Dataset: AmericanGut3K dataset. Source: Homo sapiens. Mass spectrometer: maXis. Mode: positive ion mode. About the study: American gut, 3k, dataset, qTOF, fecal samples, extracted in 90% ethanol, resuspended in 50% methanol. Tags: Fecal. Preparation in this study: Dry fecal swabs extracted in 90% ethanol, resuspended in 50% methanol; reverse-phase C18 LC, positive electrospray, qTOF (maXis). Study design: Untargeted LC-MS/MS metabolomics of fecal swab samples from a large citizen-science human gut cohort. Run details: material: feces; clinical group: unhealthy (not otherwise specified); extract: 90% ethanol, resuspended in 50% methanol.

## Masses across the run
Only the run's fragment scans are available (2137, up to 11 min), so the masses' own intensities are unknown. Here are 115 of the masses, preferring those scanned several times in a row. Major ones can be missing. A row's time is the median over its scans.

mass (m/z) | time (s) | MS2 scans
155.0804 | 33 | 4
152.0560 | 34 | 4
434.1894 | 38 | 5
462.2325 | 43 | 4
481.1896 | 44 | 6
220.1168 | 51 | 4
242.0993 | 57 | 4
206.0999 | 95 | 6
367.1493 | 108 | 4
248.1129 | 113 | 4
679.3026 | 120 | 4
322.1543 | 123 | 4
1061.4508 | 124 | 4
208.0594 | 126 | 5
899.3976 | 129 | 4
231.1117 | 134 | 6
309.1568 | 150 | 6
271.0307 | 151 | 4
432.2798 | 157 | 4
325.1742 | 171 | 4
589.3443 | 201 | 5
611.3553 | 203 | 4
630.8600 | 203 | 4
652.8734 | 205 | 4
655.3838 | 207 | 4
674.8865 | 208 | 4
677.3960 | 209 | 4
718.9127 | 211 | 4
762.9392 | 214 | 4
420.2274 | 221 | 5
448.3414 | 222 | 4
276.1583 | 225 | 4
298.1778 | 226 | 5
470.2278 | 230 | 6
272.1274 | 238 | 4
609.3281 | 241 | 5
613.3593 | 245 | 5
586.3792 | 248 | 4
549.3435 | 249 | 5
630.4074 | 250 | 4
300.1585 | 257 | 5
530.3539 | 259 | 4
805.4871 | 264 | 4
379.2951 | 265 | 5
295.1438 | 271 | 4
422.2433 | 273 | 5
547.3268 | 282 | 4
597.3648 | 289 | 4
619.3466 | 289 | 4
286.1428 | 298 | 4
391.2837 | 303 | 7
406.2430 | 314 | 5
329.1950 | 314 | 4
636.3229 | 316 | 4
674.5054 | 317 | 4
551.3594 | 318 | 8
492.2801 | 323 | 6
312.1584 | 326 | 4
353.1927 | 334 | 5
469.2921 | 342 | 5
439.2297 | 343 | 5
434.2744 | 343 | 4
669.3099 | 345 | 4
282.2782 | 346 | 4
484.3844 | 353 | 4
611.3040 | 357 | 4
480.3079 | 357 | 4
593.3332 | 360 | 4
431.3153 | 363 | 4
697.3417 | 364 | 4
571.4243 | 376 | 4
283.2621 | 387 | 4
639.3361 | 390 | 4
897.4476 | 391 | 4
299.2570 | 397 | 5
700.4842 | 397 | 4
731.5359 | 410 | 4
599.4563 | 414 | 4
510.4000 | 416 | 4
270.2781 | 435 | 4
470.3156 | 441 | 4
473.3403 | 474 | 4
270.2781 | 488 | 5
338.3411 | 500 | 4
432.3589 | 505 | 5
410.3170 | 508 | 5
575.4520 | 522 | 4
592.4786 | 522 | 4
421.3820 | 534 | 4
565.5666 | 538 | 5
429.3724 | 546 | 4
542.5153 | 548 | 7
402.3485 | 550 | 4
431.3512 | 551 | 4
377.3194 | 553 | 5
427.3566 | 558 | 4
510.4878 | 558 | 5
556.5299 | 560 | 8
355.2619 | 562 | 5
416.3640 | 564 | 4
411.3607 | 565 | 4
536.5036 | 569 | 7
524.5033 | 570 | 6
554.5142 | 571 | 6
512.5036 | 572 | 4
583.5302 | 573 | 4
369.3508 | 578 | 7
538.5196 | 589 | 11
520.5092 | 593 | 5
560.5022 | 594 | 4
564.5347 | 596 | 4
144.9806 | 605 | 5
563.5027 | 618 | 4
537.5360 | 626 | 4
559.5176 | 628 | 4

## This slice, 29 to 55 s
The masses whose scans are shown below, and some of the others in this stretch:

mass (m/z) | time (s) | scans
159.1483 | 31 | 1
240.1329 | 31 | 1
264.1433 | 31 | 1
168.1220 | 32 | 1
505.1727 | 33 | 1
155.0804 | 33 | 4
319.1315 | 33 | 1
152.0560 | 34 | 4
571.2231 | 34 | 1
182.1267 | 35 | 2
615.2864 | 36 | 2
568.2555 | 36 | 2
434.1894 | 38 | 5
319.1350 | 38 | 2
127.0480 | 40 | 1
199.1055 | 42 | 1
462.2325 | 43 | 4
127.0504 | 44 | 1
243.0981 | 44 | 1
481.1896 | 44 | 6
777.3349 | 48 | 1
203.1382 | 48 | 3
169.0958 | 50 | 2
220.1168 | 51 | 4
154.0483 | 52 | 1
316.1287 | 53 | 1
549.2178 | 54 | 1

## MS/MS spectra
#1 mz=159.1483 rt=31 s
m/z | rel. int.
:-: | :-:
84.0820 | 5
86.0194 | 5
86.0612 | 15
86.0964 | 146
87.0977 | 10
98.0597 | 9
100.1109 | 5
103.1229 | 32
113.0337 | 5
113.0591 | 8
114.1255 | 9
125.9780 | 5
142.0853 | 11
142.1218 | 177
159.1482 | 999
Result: C8H18N2O, seen as [M+H]+; assigned to C3:0 Cadaverine, CCC(=O)NCCCCCN.
Peak assignments:
159.1482: precursor
142.1218: C8H16NO+ (loss of NH3)
103.1229: C5H15N2+ (loss of C3H4O)
86.0964: C5H12N+ (loss of C3H7NO)
Ranked candidates for C8H18N2O [M+H]+:
C3:0 Cadaverine, CCC(=O)NCCCCCN: 0.95
something else: 0.05

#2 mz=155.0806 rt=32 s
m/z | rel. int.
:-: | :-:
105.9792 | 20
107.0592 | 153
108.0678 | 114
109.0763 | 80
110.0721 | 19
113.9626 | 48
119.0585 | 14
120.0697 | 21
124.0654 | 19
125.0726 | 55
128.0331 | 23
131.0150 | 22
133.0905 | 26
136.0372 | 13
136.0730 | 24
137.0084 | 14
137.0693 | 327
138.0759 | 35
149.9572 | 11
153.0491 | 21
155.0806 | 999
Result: Ion C7H11N2O2+, likely [M+H]+ of C7H10N2O2; structure open. A better scan would help confirm this.
Peak assignments:
155.0806: precursor
137.0693: C7H9N2O+ (loss of H2O)
109.0763: C6H9N2+ (loss of CH2O2)
108.0678: C6H8N2+•
107.0592: C6H7N2+ (loss of CH4O2)
Ranked candidates for C7H10N2O2 [M+H]+:
COc1ncc(C)nc1CO (in silico): 0.07
Cc1ncc(CO)c(CO)n1 (in silico): 0.03
something else: 0.90

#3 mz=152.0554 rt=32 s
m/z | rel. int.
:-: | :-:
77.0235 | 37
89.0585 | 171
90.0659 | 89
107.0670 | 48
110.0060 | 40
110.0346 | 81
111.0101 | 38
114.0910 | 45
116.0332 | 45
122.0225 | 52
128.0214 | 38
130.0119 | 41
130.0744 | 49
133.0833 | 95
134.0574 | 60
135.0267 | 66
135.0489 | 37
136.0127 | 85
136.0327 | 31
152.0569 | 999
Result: Composition C5H6N5O+; not identified further. A better scan would help confirm this.

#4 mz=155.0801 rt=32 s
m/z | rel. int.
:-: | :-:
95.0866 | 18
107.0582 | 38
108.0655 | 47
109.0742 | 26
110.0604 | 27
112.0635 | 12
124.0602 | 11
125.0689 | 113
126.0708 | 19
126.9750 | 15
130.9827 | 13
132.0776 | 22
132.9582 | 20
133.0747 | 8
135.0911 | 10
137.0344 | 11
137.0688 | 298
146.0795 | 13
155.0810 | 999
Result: Composition C7H11N2O2+; not identified further. A better scan would help confirm this.

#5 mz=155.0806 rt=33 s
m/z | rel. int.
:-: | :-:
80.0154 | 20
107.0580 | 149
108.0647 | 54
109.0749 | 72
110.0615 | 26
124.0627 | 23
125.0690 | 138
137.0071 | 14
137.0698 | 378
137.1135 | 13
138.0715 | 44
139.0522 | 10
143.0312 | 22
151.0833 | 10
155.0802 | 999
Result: Ion C7H11N2O2+, likely [M+H]+ of C7H10N2O2; structure open. A better scan would help confirm this.
Peak assignments:
155.0802: precursor
137.0698: C7H9N2O+ (loss of H2O)
109.0749: C6H9N2+ (loss of CH2O2)
Ranked candidates for C7H10N2O2 [M+H]+:
COc1ncc(C)nc1CO (in silico): 0.07
Cc1ncc(CO)c(CO)n1 (in silico): 0.03
something else: 0.90

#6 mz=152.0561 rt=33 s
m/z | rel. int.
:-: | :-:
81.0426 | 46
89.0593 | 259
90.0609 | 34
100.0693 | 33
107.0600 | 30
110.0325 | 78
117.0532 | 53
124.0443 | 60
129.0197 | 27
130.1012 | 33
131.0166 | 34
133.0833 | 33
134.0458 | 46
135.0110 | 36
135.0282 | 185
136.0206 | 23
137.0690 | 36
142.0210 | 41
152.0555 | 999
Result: Composition C5H6N5O+; not identified further.

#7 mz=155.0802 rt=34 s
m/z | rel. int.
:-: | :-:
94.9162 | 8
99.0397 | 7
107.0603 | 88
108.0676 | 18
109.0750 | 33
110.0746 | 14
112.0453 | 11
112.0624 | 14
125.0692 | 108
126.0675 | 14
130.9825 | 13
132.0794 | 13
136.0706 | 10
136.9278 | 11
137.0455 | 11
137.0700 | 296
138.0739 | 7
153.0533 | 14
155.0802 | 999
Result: Ion C7H11N2O2+, likely [M+H]+ of C7H10N2O2; structure open. A better scan would help confirm this.
Peak assignments:
155.0802: precursor
137.0700: C7H9N2O+ (loss of H2O)
109.0750: C6H9N2+ (loss of CH2O2)
107.0603: C6H7N2+ (loss of CH4O2)
Ranked candidates for C7H10N2O2 [M+H]+:
COc1ncc(C)nc1CO (in silico): 0.07
Cc1ncc(CO)c(CO)n1 (in silico): 0.03
something else: 0.90

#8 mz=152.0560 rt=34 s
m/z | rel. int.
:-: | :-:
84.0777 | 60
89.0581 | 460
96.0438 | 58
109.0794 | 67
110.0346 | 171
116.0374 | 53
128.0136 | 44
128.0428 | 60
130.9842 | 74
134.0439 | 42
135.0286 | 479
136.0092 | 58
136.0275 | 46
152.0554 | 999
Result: Composition C5H6N5O+; not identified further.

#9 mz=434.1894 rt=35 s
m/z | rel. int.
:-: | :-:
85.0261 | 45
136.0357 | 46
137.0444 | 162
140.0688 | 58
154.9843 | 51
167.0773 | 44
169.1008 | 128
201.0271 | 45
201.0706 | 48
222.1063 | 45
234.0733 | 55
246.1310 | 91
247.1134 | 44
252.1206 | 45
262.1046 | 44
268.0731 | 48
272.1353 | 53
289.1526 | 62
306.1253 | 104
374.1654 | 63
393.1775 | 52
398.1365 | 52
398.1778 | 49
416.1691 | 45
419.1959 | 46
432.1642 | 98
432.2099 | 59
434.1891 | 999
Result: Ion formula probably C25H28N3O2S+. A better scan would help confirm this.

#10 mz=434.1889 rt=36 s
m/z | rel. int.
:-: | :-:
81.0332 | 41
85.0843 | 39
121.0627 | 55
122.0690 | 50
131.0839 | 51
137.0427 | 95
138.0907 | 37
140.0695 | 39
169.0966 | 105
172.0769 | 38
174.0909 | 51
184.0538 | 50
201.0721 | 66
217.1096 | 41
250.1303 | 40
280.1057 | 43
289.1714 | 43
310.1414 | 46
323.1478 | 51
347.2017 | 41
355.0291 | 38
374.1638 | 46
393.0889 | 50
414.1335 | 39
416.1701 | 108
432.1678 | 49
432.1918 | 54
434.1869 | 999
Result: Ion formula probably C25H28N3O2S+. A better scan would help confirm this.

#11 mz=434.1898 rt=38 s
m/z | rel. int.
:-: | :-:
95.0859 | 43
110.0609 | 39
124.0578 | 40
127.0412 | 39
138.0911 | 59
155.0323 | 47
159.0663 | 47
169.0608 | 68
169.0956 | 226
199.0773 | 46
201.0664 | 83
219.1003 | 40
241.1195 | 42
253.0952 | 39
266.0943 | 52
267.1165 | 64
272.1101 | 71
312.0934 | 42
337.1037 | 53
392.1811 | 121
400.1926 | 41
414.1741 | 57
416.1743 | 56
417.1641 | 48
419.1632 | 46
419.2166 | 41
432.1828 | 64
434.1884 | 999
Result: Tentatively Brexpiprazole, O=c1ccc2ccc(OCCCCN3CCN(c4cccc5sccc45)CC3)cc2[nH]1 (C25H27N3O2S, [M+H]+). A better scan would help confirm this.
Peak assignments:
434.1884: precursor
419.1632: C24H25N3O2S+•
337.1037: C24H17S+
272.1101: C16H18NOS+
267.1165: C21H15+
253.0952: C15H13N2O2+
241.1195: C14H15N3O+•
219.1003: C11H13N3O2+•
199.0773: C10H15O2S+
169.0956: C8H13N2O2+
159.0663: C10H9NO+•
138.0911: C8H12NO+
127.0412: C9H5N+•
95.0859: C7H11+
Ranked candidates for C25H27N3O2S [M+H]+:
Brexpiprazole, O=c1ccc2ccc(OCCCCN3CCN(c4cccc5sccc45)CC3)cc2[nH]1: 0.53
something else: 0.47

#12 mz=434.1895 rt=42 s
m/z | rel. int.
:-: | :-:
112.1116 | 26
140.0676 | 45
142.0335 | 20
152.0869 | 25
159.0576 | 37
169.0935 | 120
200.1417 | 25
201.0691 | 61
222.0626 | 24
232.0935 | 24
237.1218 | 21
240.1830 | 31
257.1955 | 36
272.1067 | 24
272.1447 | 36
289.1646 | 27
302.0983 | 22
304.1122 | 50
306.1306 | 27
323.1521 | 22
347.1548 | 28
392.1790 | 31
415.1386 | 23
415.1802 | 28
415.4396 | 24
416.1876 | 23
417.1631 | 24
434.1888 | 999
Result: Ion formula probably C25H28N3O2S+. A better scan would help confirm this.

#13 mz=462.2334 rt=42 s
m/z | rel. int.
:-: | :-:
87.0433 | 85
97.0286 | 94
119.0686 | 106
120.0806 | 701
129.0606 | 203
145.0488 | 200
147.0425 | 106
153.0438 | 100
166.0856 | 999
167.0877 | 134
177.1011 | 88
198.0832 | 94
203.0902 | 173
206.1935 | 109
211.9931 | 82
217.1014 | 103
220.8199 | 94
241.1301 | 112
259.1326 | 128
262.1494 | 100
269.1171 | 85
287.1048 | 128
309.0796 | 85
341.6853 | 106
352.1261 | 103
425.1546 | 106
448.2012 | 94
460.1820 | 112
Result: By mass alone: 120.0806 C8H10N+, 97.0286 C5H5O2+, 87.0433 C4H7O2+.

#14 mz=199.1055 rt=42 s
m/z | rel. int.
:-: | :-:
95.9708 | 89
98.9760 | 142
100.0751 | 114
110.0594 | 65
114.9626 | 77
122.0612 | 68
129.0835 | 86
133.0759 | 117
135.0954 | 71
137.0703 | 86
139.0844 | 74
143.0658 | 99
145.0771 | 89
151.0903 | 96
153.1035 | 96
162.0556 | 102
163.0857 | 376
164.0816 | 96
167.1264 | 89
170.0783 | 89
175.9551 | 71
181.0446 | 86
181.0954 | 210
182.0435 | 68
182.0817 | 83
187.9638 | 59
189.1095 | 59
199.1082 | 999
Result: Precursor loses H2O to 181.0954, C2H4O2 to 139.0844. By mass alone: 137.0703 C7H9N2O+.

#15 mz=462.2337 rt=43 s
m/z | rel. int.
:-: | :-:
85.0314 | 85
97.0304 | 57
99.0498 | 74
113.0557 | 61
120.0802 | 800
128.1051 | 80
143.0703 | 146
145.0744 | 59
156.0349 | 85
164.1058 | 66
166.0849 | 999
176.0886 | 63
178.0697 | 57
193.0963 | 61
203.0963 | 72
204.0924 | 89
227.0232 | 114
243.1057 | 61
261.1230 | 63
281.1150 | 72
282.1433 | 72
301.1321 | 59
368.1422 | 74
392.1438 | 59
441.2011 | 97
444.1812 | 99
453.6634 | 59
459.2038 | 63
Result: By mass alone: 143.0703 C7H11O3+, 120.0802 C8H10N+.

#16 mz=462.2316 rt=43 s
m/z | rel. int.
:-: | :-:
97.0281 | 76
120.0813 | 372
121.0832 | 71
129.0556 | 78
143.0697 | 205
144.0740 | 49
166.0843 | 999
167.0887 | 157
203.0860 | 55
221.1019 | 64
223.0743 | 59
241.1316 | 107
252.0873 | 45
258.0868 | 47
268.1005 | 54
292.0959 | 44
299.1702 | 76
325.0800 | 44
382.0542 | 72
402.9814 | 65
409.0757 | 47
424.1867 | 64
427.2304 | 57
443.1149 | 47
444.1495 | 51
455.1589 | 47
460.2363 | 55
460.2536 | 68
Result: By mass alone: 143.0697 C7H11O3+, 97.0281 C5H5O2+.

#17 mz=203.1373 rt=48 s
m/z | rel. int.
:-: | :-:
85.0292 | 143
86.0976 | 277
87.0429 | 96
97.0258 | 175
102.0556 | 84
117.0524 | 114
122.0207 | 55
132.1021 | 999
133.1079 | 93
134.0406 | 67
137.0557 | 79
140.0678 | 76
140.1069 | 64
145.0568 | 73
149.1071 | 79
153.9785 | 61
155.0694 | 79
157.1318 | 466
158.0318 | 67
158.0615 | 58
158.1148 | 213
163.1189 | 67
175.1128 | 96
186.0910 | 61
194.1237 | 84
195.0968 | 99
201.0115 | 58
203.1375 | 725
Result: [M+H]+ of C9H18N2O3; a weak lead is Ala-Leu, CC(C)CC(NC(=O)C(C)N)C(=O)O or something close to it. Class: Carboxylic acids and derivatives. A better scan would help confirm this.
Peak assignments:
203.1375: precursor
157.1318: C8H17N2O+ (loss of CH2O2)
149.1071: C9H13N2+ (loss of 3 H2O)
140.1069: C8H14NO+ (loss of CH5NO2)
132.1021: C6H14NO2+ (loss of C3H5NO)
87.0429: C4H7O2+

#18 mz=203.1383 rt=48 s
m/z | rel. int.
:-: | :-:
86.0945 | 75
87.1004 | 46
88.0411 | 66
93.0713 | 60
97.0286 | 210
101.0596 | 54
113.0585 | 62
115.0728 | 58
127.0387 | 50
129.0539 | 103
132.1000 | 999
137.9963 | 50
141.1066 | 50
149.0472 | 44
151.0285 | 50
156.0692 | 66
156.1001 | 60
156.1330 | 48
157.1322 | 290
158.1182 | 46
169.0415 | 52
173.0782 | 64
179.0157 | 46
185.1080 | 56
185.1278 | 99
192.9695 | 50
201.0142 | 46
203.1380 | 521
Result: Ion C9H19N2O3+, likely [M+H]+ of C9H18N2O3; structure open.

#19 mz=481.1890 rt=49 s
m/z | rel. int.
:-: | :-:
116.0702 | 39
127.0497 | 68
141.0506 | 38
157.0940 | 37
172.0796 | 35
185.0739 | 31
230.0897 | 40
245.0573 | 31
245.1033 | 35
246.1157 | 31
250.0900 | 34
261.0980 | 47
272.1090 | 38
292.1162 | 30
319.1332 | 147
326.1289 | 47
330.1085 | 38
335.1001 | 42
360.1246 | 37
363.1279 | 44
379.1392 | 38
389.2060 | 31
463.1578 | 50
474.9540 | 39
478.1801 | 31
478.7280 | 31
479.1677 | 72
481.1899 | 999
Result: By mass alone: 127.0497 C5H7N2O2+, 116.0702 C5H10NO2+.

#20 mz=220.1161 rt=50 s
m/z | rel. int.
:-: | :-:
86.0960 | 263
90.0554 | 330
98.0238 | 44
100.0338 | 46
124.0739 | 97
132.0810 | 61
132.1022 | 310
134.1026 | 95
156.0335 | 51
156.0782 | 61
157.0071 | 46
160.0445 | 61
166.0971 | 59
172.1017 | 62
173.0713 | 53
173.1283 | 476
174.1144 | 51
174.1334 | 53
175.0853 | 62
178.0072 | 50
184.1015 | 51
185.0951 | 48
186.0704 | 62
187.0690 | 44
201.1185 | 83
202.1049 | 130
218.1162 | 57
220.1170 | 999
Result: Composition C9H18NO5+; not identified further. A better scan would help confirm this.

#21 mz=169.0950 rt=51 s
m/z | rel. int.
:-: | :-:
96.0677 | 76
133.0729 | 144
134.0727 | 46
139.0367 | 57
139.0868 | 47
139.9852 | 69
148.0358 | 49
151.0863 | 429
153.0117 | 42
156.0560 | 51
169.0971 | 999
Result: Precursor loses 2 H2O to 133.0729. By mass alone: 151.0863 C8H11N2O+.

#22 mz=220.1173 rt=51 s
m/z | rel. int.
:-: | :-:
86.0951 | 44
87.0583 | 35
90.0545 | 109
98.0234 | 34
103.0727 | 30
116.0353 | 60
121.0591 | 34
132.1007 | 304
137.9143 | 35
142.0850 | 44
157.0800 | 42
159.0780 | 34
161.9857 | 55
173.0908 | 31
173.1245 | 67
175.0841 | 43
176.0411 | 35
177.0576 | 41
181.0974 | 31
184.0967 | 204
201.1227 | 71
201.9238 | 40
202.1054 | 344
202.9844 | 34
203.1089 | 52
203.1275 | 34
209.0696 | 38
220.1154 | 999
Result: Ion C9H18NO5+, likely [M+H]+ of C9H17NO5; structure open.
Peak assignments:
220.1154: precursor
202.1054: C9H16NO4+ (loss of H2O)
184.0967: C9H14NO3+ (loss of 2 H2O)
142.0850: C7H12NO2+ (loss of C2H6O3)
132.1007: C6H14NO2+ (loss of C3H4O3)
98.0234: C4H4NO2+
90.0545: C3H8NO2+
86.0951: C5H12N+
Ranked candidates for C9H17NO5 [M+H]+:
pantothenic acid, CC(C)(CO)C(O)C(=O)NCCC(=O)O: 0.35
Hyacinthacine c4, CC1C(O)C(O)C2C(O)C(O)C(CO)N12: 0.07
COC(=O)CNC(=O)C(O)C(C)(C)CO: 0.06
something else: 0.52

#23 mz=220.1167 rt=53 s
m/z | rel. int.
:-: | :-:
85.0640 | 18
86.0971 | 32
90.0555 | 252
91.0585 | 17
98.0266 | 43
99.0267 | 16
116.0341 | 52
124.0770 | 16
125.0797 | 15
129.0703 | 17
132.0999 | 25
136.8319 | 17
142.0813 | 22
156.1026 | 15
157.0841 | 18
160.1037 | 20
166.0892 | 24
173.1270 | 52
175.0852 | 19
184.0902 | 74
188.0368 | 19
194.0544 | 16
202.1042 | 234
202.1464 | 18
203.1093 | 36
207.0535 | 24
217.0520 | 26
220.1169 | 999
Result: Composition C9H18NO5+; not identified further. A better scan would help confirm this.

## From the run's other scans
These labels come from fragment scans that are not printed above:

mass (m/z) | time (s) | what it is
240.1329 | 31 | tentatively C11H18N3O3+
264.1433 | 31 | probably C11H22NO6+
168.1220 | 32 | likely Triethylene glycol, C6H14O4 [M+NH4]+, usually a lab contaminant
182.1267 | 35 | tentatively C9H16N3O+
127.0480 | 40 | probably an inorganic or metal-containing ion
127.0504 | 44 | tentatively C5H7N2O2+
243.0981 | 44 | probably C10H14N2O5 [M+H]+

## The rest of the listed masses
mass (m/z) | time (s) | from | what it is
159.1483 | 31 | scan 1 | C3:0 Cadaverine, C8H18N2O [M+H]+
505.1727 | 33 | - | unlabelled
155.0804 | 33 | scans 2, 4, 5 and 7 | probably C7H10N2O2 [M+H]+
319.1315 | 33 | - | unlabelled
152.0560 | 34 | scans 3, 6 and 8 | probably C5H6N5O+
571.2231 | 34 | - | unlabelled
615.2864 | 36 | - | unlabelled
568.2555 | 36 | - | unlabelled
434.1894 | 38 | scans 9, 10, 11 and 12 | tentatively Brexpiprazole, C25H27N3O2S [M+H]+
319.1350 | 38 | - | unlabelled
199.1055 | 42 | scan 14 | unlabelled
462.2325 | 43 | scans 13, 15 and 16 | unlabelled
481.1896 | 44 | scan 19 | unlabelled
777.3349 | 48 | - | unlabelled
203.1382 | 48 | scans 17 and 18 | tentatively Ala-Leu or an isomer, C9H18N2O3 [M+H]+
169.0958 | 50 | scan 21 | unlabelled
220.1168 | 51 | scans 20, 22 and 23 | probably C9H17NO5 [M+H]+
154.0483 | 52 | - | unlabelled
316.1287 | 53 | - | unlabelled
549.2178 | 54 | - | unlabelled